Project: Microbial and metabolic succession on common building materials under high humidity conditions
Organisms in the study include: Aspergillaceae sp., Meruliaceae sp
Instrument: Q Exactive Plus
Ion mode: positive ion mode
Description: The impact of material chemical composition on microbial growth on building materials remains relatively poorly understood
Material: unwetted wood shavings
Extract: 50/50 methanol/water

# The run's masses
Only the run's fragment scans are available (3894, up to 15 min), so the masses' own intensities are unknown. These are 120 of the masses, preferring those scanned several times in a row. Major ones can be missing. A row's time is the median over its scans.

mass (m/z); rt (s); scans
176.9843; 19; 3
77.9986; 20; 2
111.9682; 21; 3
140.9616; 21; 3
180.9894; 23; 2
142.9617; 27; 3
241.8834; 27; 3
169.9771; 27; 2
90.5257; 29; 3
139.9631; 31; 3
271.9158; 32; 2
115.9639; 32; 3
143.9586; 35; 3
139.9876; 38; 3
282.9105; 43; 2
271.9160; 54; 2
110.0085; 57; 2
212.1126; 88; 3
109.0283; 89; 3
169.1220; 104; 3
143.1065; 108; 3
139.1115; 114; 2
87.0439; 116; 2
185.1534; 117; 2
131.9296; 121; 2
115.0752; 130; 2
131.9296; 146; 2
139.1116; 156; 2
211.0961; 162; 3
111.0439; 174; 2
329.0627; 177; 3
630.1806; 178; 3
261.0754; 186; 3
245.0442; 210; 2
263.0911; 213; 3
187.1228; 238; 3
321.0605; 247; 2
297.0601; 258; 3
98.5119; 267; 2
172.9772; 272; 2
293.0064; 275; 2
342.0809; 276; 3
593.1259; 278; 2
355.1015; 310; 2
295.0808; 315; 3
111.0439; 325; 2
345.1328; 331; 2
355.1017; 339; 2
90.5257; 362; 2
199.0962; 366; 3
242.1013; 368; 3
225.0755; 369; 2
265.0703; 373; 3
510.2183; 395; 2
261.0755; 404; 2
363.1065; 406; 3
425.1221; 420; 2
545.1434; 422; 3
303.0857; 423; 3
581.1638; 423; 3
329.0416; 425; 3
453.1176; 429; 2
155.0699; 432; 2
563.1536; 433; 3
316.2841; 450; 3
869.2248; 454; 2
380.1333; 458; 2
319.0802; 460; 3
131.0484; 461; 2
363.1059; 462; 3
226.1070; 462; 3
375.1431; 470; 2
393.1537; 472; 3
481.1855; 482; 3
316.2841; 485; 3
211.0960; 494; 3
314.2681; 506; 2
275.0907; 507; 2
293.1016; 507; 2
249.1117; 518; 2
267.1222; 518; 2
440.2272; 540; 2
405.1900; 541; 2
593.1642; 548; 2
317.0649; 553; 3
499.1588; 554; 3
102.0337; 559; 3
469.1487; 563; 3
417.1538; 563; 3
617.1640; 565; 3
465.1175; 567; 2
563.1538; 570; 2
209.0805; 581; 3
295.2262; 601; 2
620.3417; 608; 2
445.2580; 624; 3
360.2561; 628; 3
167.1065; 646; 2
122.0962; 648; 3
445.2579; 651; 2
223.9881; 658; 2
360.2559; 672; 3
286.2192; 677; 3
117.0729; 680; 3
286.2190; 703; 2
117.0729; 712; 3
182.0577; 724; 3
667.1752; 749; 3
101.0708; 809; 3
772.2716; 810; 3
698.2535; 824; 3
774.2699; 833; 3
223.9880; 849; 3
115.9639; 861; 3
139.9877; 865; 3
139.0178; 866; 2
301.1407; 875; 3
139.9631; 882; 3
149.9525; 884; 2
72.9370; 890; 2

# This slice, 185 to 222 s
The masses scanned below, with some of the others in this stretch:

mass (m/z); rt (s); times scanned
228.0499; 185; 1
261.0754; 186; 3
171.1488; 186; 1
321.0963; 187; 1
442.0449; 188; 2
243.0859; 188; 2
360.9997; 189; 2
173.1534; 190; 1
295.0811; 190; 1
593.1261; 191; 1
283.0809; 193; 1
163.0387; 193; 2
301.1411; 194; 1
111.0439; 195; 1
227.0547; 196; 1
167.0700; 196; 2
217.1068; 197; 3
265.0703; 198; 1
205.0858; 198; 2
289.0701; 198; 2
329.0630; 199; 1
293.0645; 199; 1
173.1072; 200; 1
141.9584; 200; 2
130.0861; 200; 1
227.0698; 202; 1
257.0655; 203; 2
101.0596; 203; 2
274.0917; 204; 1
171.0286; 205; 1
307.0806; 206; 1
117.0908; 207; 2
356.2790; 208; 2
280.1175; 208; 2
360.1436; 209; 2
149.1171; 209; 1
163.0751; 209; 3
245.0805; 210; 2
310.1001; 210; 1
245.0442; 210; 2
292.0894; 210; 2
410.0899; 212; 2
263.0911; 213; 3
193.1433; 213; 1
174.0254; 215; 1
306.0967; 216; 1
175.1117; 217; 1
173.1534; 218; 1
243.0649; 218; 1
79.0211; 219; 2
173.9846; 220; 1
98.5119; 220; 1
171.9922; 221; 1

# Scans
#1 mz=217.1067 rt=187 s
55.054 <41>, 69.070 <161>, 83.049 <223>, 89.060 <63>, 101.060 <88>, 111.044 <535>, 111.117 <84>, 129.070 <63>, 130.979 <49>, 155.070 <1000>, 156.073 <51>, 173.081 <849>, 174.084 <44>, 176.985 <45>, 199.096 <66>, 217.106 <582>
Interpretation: Ion formula C10H17O5+; adduct and structure open.
Peak formulas, by exact mass:
  217.106 precursor
  199.096 C10H15O4+ (loss of H2O)
  173.081 C8H13O4+ (loss of C2H4O)
  155.070 C8H11O3+ (loss of C2H6O2)
  111.117 C8H15+
  111.044 C6H7O2+
  101.060 C5H9O2+
  89.060 C4H9O2+
  83.049 C5H7O+
  69.070 C5H9+
  55.054 C4H7+

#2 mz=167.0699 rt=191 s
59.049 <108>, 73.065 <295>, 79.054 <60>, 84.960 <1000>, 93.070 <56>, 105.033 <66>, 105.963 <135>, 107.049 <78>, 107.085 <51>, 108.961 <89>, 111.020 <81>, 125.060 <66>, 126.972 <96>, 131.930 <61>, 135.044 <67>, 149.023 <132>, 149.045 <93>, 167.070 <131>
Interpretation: C9H11O3+; most likely C9H10O3 as [M+H]+. No structure assigned. Much of the strong signal is not assigned to this ion.

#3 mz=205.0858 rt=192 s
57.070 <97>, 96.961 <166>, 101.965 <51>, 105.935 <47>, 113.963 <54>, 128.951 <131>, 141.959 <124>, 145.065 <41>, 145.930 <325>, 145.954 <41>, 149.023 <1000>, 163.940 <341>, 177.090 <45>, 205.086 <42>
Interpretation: Tentatively Monobutyl phthalate, CCCCOC(=O)c1ccccc1C(=O)O (C12H14O4, [M+H-H2O]+). Much of the strong signal is not assigned to this ion.

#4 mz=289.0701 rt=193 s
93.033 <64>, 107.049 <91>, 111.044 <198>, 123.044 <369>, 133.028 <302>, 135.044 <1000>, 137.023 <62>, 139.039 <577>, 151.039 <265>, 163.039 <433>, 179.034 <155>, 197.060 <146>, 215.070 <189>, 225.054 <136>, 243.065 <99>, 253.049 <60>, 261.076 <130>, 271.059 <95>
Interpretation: C15H13O6+; most likely C15H12O6 as [M+H]+. No structure assigned.
Chance of each structure for C15H12O6 [M+H]+:
  O=C1c2cc(O)c(O)cc2OCC1c1ccc(O)c(O)c1 (in silico) (0.06)
  O=C1c2ccc(O)cc2OCC1c1cc(O)c(O)c(O)c1 (0.05)
  O=C1c2cc(O)cc(O)c2OCC1c1ccc(O)c(O)c1 (0.03)
  none of these (0.86)
Peak formulas, by exact mass:
  271.059 C15H11O5+ (loss of H2O)
  261.076 C14H13O5+ (loss of CO)
  253.049 C15H9O4+ (loss of 2 H2O)
  243.065 C14H11O4+ (loss of CH2O2)
  225.054 C14H9O3+ (loss of CH2O2 + H2O)
  215.070 C13H11O3+ (loss of C2H2O3)
  197.060 C13H9O2+ (loss of C2H4O4)
  179.034 C9H7O4+
  163.039 C9H7O3+
  151.039 C8H7O3+
  139.039 C7H7O3+
  137.023 C7H5O3+
  135.044 C8H7O2+
  133.028 C8H5O2+
  123.044 C7H7O2+
  111.044 C6H7O2+
  107.049 C7H7O+
  93.033 C6H5O+

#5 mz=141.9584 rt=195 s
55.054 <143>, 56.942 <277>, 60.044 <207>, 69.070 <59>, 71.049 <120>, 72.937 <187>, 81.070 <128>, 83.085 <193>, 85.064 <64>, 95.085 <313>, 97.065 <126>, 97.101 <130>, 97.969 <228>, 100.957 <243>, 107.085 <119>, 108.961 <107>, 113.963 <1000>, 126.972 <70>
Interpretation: Probably not a sample metabolite as such: iron adduct ion, FeC3H4NO2+.

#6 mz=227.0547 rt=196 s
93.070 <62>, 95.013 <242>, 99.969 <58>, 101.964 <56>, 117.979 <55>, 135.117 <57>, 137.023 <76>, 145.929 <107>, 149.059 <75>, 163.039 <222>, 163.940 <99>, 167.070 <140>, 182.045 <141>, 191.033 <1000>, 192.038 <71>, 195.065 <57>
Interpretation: C10H11O6+; most likely C10H10O6 as [M+H]+. No structure assigned.
Peak formulas, by exact mass:
  191.033 C10H7O4+ (loss of 2 H2O)
  163.039 C9H7O3+ (loss of CH2O2 + H2O)
  149.059 C9H9O2+ (loss of CH2O4)
  137.023 C7H5O3+ (loss of C3H6O3)
  95.013 C5H3O2+
  93.070 C7H9+

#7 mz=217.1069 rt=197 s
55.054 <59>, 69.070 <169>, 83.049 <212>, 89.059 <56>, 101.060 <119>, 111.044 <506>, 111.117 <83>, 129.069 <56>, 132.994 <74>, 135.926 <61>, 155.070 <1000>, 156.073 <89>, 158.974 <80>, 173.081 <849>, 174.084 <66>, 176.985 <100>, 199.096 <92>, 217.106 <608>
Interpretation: Ion formula C10H17O5+; adduct and structure open.
Peak formulas, by exact mass:
  217.106 precursor
  199.096 C10H15O4+ (loss of H2O)
  173.081 C8H13O4+ (loss of C2H4O)
  155.070 C8H11O3+ (loss of C2H6O2)
  111.117 C8H15+
  111.044 C6H7O2+
  101.060 C5H9O2+
  89.059 C4H9O2+
  83.049 C5H7O+
  69.070 C5H9+
  55.054 C4H7+

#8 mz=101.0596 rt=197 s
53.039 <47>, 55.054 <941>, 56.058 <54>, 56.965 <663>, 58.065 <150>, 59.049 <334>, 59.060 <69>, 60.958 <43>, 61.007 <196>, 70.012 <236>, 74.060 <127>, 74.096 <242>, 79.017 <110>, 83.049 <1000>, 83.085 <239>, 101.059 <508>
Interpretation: Ion formula C5H9O2+; adduct and structure open. Possibly formed in the source.
Peak formulas, by exact mass:
  101.059 precursor
  83.049 C5H7O+ (loss of H2O)
  59.049 C3H7O+ (loss of C2H2O)
  55.054 C4H7+ (loss of CH2O2)
  53.039 C4H5+ (loss of CH4O2)

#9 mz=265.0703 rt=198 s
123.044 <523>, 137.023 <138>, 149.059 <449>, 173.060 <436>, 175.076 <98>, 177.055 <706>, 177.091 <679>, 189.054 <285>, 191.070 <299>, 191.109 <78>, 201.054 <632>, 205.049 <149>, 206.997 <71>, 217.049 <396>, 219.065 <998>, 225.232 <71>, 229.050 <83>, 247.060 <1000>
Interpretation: C13H13O6+; most likely C13H12O6 as [M+H]+. No structure assigned.
Peak formulas, by exact mass:
  247.060 C13H11O5+ (loss of H2O)
  219.065 C12H11O4+ (loss of CH2O2)
  217.049 C12H9O4+ (loss of CH4O2)
  205.049 C11H9O4+ (loss of C2H4O2)
  201.054 C12H9O3+ (loss of CH2O2 + H2O)
  191.070 C11H11O3+ (loss of C2H2O3)
  189.054 C11H9O3+ (loss of C2H4O3)
  177.091 C11H13O2+ (loss of C2O4)
  177.055 C10H9O3+ (loss of C3H4O3)
  175.076 C11H11O2+ (loss of C2H2O4)
  173.060 C11H9O2+ (loss of C2H4O4)
  149.059 C9H9O2+
  137.023 C7H5O3+
  123.044 C7H7O2+

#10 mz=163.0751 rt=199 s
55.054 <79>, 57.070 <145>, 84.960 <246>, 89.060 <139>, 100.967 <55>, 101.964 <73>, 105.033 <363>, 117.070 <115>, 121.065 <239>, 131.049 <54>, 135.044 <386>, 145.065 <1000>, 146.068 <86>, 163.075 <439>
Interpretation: Ion formula C10H11O2+; adduct and structure open.
Peak formulas, by exact mass:
  163.075 precursor
  145.065 C10H9O+ (loss of H2O)
  135.044 C8H7O2+ (loss of C2H4)
  131.049 C9H7O+ (loss of CH4O)
  121.065 C8H9O+ (loss of C2H2O)
  117.070 C9H9+ (loss of CH2O2)
  105.033 C7H5O+ (loss of C3H6O)
  55.054 C4H7+

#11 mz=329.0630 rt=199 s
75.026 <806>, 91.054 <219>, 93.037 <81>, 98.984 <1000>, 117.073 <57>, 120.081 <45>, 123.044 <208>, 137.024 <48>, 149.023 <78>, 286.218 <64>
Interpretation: Ion formula C15H14NaO7+; adduct and structure open. Another ion of the same compound would help confirm this.
Peak formulas, by exact mass:
  149.023 C8H5O3+
  137.024 C7H5O3+
  123.044 C7H7O2+
  91.054 C7H7+

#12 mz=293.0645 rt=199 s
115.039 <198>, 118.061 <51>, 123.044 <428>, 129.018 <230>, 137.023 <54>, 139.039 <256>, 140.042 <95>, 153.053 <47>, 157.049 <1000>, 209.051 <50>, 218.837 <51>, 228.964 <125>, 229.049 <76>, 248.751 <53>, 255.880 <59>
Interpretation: C14H13O7+; most likely C14H12O7 as [M+H]+. No structure assigned.
Peak formulas, by exact mass:
  229.049 C13H9O4+ (loss of CH2O2 + H2O)
  157.049 C7H9O4+
  139.039 C7H7O3+
  137.023 C7H5O3+
  129.018 C5H5O4+
  123.044 C7H7O2+
  115.039 C5H7O3+

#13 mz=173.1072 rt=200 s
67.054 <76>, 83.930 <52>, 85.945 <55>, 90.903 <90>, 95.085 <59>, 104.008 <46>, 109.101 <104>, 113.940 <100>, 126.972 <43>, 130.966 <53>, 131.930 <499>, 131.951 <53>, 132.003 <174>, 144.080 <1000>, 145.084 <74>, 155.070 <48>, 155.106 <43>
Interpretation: Best ion formula, uncertain: C11H13N2+. Class: Indoles and derivatives.
Peak formulas, by exact mass:
  144.080 C10H10N+ (loss of CH3N)
  95.085 C7H11+ (loss of C4H2N2)
  67.054 C5H7+

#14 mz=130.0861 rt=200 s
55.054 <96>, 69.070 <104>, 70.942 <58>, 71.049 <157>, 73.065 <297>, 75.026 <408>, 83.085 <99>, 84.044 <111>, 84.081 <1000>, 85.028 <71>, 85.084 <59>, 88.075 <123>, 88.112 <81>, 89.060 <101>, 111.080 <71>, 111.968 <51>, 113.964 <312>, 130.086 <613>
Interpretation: C6H12NO2+; most likely C6H11NO2 as [M+H]+. No structure assigned.
Peak formulas, by exact mass:
  130.086 precursor
  89.060 C4H9O2+ (loss of C2H3N)
  88.075 C4H10NO+ (loss of C2H2O)
  85.028 C4H5O2+ (loss of C2H7N)
  84.081 C5H10N+ (loss of CH2O2)
  84.044 C4H6NO+ (loss of C2H6O)
  73.065 C4H9O+ (loss of C2H3NO)
  71.049 C4H7O+ (loss of C2H5NO)
  69.070 C5H9+ (loss of CH3NO2)
  55.054 C4H7+ (loss of C2H5NO2)

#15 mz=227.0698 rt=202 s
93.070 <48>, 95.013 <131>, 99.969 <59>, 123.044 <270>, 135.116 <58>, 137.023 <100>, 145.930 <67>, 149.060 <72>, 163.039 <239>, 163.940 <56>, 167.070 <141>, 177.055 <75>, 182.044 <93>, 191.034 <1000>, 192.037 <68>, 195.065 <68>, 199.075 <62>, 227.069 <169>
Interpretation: Ion formula C14H11O3+; adduct and structure open. Much of the strong signal is not assigned to this ion.

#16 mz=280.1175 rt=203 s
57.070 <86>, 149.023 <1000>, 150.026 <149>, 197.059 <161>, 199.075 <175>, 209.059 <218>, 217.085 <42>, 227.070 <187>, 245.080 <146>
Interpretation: Ion formula C14H18NO5+; adduct and structure open. Another ion of the same compound would help confirm this.
Peak formulas, by exact mass:
  245.080 C14H13O4+ (loss of H2O + NH3)
  227.070 C14H11O3+ (loss of 2 H2O + NH3)
  217.085 C13H13O3+ (loss of CH5NO2)
  209.059 C14H9O2+
  199.075 C13H11O2+
  197.059 C13H9O2+
  149.023 C8H5O3+
  57.070 C4H9+

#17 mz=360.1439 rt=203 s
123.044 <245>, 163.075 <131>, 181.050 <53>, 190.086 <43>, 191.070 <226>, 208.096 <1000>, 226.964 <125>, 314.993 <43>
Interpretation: C19H22NO6+; most likely C19H21NO6 as [M+H]+. No structure assigned. Class: Flavonoids.
Chance of each structure for C19H21NO6 [M+H]+:
  Oc1ccc(C2Oc3cc(O)c(C4CCCN4)c(O)c3CC2O)cc1O (in silico) (0.12)
  Oc1ccc(C2Oc3c(c(O)cc(O)c3C3CCCN3)CC2O)cc1O (in silico) (0.03)
  none of these (0.85)
Peak formulas, by exact mass:
  208.096 C11H14NO3+
  191.070 C11H11O3+
  190.086 C11H12NO2+
  181.050 C9H9O4+
  163.075 C10H11O2+
  123.044 C7H7O2+

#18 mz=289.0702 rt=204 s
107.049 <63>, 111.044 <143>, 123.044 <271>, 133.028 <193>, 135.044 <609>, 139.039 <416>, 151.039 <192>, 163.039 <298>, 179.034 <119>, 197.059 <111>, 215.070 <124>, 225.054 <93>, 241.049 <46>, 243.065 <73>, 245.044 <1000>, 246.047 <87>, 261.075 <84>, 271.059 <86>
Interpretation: C15H13O6+; most likely C15H12O6 as [M+H]+. No structure assigned.
Chance of each structure for C15H12O6 [M+H]+:
  O=C1c2cc(O)c(O)cc2OCC1c1ccc(O)c(O)c1 (in silico) (0.06)
  O=C1c2ccc(O)cc2OCC1c1cc(O)c(O)c(O)c1 (0.05)
  O=C1c2cc(O)cc(O)c2OCC1c1ccc(O)c(O)c1 (0.03)
  none of these (0.86)
Peak formulas, by exact mass:
  271.059 C15H11O5+ (loss of H2O)
  261.075 C14H13O5+ (loss of CO)
  245.044 C13H9O5+ (loss of C2H4O)
  243.065 C14H11O4+ (loss of CH2O2)
  241.049 C14H9O4+ (loss of CH4O2)
  225.054 C14H9O3+ (loss of CH2O2 + H2O)
  215.070 C13H11O3+ (loss of C2H2O3)
  197.059 C13H9O2+ (loss of C2H4O4)
  179.034 C9H7O4+
  163.039 C9H7O3+
  151.039 C8H7O3+
  139.039 C7H7O3+
  135.044 C8H7O2+
  133.028 C8H5O2+
  123.044 C7H7O2+
  111.044 C6H7O2+
  107.049 C7H7O+

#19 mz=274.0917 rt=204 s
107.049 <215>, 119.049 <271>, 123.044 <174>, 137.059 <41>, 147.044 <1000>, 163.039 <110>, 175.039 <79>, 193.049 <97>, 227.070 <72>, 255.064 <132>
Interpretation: [M+NH4]+ of C11H12O7; a weak lead is Piscidic Acid, O=C(O)C(O)C(O)(Cc1ccc(O)cc1)C(=O)O or something close to it.
Chance of each structure for C11H12O7 [M+NH4]+:
  Piscidic Acid, O=C(O)C(O)C(O)(Cc1ccc(O)cc1)C(=O)O (0.50)
  O=C(O)Cc1ccc(O)c(C(O)C(O)C(=O)O)c1 (0.05)
  none of these (0.45)
Peak formulas, by exact mass:
  193.049 C10H9O4+
  175.039 C10H7O3+
  163.039 C9H7O3+
  147.044 C9H7O2+
  137.059 C8H9O2+
  123.044 C7H7O2+
  119.049 C8H7O+
  107.049 C7H7O+

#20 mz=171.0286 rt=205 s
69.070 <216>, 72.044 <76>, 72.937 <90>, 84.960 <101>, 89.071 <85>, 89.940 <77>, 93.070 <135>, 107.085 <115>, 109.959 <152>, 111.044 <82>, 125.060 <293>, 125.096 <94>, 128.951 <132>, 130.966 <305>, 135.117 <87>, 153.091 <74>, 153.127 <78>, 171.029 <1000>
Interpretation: C7H7O5+; most likely C7H6O5 as [M+H]+. No structure assigned.

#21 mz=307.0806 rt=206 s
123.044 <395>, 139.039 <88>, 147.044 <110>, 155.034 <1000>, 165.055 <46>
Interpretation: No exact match. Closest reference: 3`,4,4`,5,7-Pentahydroxyflavan, Oc1cc(O)c2c(c1)OC(c1ccc(O)c(O)c1)CC2O ([M+H]+ 291.0863), shifted by +15.9949 (+O). Formula C15H14O7, [M+H]+. Reads as an extra oxygen (hydroxylated or oxidized form). The link is tentative.
Peak formulas, by exact mass:
  165.055 C9H9O3+
  155.034 C7H7O4+
  147.044 C9H7O2+
  139.039 C7H7O3+
  123.044 C7H7O2+

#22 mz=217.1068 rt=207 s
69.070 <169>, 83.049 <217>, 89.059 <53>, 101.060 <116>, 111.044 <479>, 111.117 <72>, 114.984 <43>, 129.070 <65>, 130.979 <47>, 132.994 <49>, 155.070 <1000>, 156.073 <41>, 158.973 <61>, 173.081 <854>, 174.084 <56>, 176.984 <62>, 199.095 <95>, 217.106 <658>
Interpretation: Ion formula C10H17O5+; adduct and structure open.
Peak formulas, by exact mass:
  217.106 precursor
  199.095 C10H15O4+ (loss of H2O)
  173.081 C8H13O4+ (loss of C2H4O)
  155.070 C8H11O3+ (loss of C2H6O2)
  111.117 C8H15+
  111.044 C6H7O2+
  101.060 C5H9O2+
  89.059 C4H9O2+
  83.049 C5H7O+
  69.070 C5H9+

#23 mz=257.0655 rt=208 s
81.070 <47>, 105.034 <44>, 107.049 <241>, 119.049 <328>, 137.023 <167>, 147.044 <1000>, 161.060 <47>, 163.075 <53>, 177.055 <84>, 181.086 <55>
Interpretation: Appears at about the same time as scan 19, and the two masses fit one molecule, C11H12O7, as [M+NH4]+ there and [M+H]+ here. So this ion is probably C11H13O7+.
Peak formulas, by exact mass:
  177.055 C10H9O3+ (loss of CH4O4)
  161.060 C10H9O2+ (loss of CH4O5)
  147.044 C9H7O2+
  137.023 C7H5O3+
  119.049 C8H7O+
  107.049 C7H7O+
  105.034 C7H5O+
  81.070 C6H9+

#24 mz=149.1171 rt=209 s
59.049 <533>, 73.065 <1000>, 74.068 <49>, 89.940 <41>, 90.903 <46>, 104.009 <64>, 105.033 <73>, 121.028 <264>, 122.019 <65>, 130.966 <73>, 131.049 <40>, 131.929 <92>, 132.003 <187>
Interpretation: C7H17O3+; most likely C7H16O3 as [M+H]+. No structure assigned. Class: Organooxygen compounds.
Peak formulas, by exact mass:
  73.065 C4H9O+ (loss of C3H8O2)
  59.049 C3H7O+ (loss of C4H10O2)

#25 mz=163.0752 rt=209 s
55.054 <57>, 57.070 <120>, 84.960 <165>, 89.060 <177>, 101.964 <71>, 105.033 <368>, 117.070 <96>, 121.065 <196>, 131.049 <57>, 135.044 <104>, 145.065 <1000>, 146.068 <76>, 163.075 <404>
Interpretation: Ion formula C10H11O2+; adduct and structure open.
Peak formulas, by exact mass:
  163.075 precursor
  145.065 C10H9O+ (loss of H2O)
  135.044 C8H7O2+ (loss of C2H4)
  131.049 C9H7O+ (loss of CH4O)
  121.065 C8H9O+ (loss of C2H2O)
  117.070 C9H9+ (loss of CH2O2)
  105.033 C7H5O+ (loss of C3H6O)
  55.054 C4H7+

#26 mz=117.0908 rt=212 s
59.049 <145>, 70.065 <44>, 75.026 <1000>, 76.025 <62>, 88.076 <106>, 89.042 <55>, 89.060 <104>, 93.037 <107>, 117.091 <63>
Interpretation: Ion formula C6H13O2+; adduct and structure open. This scan alone may not settle the call. Much of the strong signal is not assigned to this ion.

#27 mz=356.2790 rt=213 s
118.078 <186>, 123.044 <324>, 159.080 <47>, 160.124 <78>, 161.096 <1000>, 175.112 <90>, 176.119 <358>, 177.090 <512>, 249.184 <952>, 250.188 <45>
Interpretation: Tentatively 1,4-bis(2-tert-butylperoxypropan-2-yl)benzene, CC(C)(C)OOC(C)(C)c1ccc(C(C)(C)OOC(C)(C)C)cc1 (C20H34O4, [M+NH4]+).
Chance of each structure for C20H34O4 [M+NH4]+:
  1,4-bis(2-tert-butylperoxypropan-2-yl)benzene, CC(C)(C)OOC(C)(C)c1ccc(C(C)(C)OOC(C)(C)C)cc1 (0.56)
  none of these (0.44)
Peak formulas, by exact mass:
  177.090 C11H13O2+
  176.119 C12H16O+•
  175.112 C12H15O+
  161.096 C11H13O+
  159.080 C11H11O+
  123.044 C7H7O2+
  118.078 C9H10+•

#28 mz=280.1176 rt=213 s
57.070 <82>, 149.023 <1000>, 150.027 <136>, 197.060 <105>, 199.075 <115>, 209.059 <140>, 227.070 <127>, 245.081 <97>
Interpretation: Ion formula C14H18NO5+; adduct and structure open.
Peak formulas, by exact mass:
  245.081 C14H13O4+ (loss of H2O + NH3)
  227.070 C14H11O3+ (loss of 2 H2O + NH3)
  209.059 C14H9O2+
  199.075 C13H11O2+
  197.060 C13H9O2+
  149.023 C8H5O3+
  57.070 C4H9+

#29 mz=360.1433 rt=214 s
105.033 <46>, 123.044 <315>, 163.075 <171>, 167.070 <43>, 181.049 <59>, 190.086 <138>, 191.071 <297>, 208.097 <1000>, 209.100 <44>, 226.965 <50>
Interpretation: Ion formula C19H22NO6+; adduct and structure open. Class: Flavonoids.
Peak formulas, by exact mass:
  208.097 C11H14NO3+
  191.071 C11H11O3+
  190.086 C11H12NO2+
  181.049 C9H9O4+
  167.070 C9H11O3+
  163.075 C10H11O2+
  123.044 C7H7O2+
  105.033 C7H5O+

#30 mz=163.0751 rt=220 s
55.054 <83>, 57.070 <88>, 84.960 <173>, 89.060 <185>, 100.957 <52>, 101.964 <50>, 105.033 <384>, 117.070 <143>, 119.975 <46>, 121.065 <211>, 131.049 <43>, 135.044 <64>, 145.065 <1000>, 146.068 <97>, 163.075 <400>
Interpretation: Ion formula C10H11O2+; adduct and structure open.
Peak formulas, by exact mass:
  163.075 precursor
  145.065 C10H9O+ (loss of H2O)
  135.044 C8H7O2+ (loss of C2H4)
  131.049 C9H7O+ (loss of CH4O)
  121.065 C8H9O+ (loss of C2H2O)
  117.070 C9H9+ (loss of CH2O2)
  105.033 C7H5O+ (loss of C3H6O)
  55.054 C4H7+

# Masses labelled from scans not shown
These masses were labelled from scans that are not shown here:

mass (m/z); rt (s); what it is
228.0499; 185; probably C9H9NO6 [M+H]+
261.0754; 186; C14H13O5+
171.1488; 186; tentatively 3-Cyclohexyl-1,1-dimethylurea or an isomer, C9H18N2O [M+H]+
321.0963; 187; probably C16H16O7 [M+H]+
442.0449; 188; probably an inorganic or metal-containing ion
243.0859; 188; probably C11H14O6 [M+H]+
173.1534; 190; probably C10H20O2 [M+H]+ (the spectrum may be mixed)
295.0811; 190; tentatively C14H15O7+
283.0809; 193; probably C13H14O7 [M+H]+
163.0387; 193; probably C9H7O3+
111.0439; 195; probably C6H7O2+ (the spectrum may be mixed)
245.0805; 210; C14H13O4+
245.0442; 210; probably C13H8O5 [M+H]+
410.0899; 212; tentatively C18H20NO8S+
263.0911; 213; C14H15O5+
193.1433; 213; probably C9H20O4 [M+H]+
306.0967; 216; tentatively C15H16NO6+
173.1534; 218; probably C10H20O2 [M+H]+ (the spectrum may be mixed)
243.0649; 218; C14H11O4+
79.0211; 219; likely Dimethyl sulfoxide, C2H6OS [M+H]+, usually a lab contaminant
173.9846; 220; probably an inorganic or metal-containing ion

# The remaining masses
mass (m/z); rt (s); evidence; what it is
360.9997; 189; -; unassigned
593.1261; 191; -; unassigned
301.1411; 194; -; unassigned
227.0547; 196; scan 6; probably C10H10O6 [M+H]+
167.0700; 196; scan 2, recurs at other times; probably C9H10O3 [M+H]+ (the spectrum may be mixed) (perhaps background, or a peak's tail)
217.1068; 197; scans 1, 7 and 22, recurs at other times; C10H17O5+ (perhaps background, or a peak's tail)
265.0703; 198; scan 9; probably C13H12O6 [M+H]+
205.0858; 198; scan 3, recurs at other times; tentatively Monobutyl phthalate, C12H14O4 [M+H-H2O]+ (the spectrum may be mixed), usually a lab contaminant (perhaps background, or a peak's tail)
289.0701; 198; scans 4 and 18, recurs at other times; probably C15H12O6 [M+H]+ (perhaps background, or a peak's tail)
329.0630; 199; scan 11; probably C15H14NaO7+
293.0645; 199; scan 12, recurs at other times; probably C14H12O7 [M+H]+ (perhaps background, or a peak's tail)
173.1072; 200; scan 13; tentatively C11H13N2+
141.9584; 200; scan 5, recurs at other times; probably an iron adduct ion (perhaps background, or a peak's tail)
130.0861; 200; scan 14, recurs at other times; probably C6H11NO2 [M+H]+ (perhaps background, or a peak's tail)
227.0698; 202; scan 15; probably C14H11O3+ (the spectrum may be mixed)
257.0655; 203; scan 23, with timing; probably [M+H]+ of the molecule that gives 274.0917 (tentatively Piscidic Acid or an isomer)
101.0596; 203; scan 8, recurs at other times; C5H9O2+ (perhaps background, or a peak's tail)
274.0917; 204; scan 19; tentatively Piscidic Acid or an isomer, C11H12O7 [M+NH4]+
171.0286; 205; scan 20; probably C7H6O5 [M+H]+
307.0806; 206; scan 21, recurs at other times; probably C15H14O7 [M+H]+ (perhaps background, or a peak's tail)
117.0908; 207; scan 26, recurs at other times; probably C6H13O2+ (the spectrum may be mixed) (perhaps background, or a peak's tail)
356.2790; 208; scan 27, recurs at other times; tentatively 1,4-bis(2-tert-butylperoxypropan-2-yl)benzene, C20H34O4 [M+NH4]+, usually a lab contaminant (perhaps background, or a peak's tail)
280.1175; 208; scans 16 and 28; probably C14H18NO5+
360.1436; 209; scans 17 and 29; probably C19H21NO6 [M+H]+
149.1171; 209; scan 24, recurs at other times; probably C7H16O3 [M+H]+ (perhaps background, or a peak's tail)
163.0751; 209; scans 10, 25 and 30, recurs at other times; C10H11O2+ (perhaps background, or a peak's tail)
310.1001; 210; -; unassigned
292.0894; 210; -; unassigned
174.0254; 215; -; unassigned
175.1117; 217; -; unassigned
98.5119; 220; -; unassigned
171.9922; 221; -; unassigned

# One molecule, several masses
- At 204 s, 2 masses probably come from one molecule, tentatively Piscidic Acid or an isomer (C11H12O7): 274.0917 [M+NH4]+ and 257.0655 [M+H]+.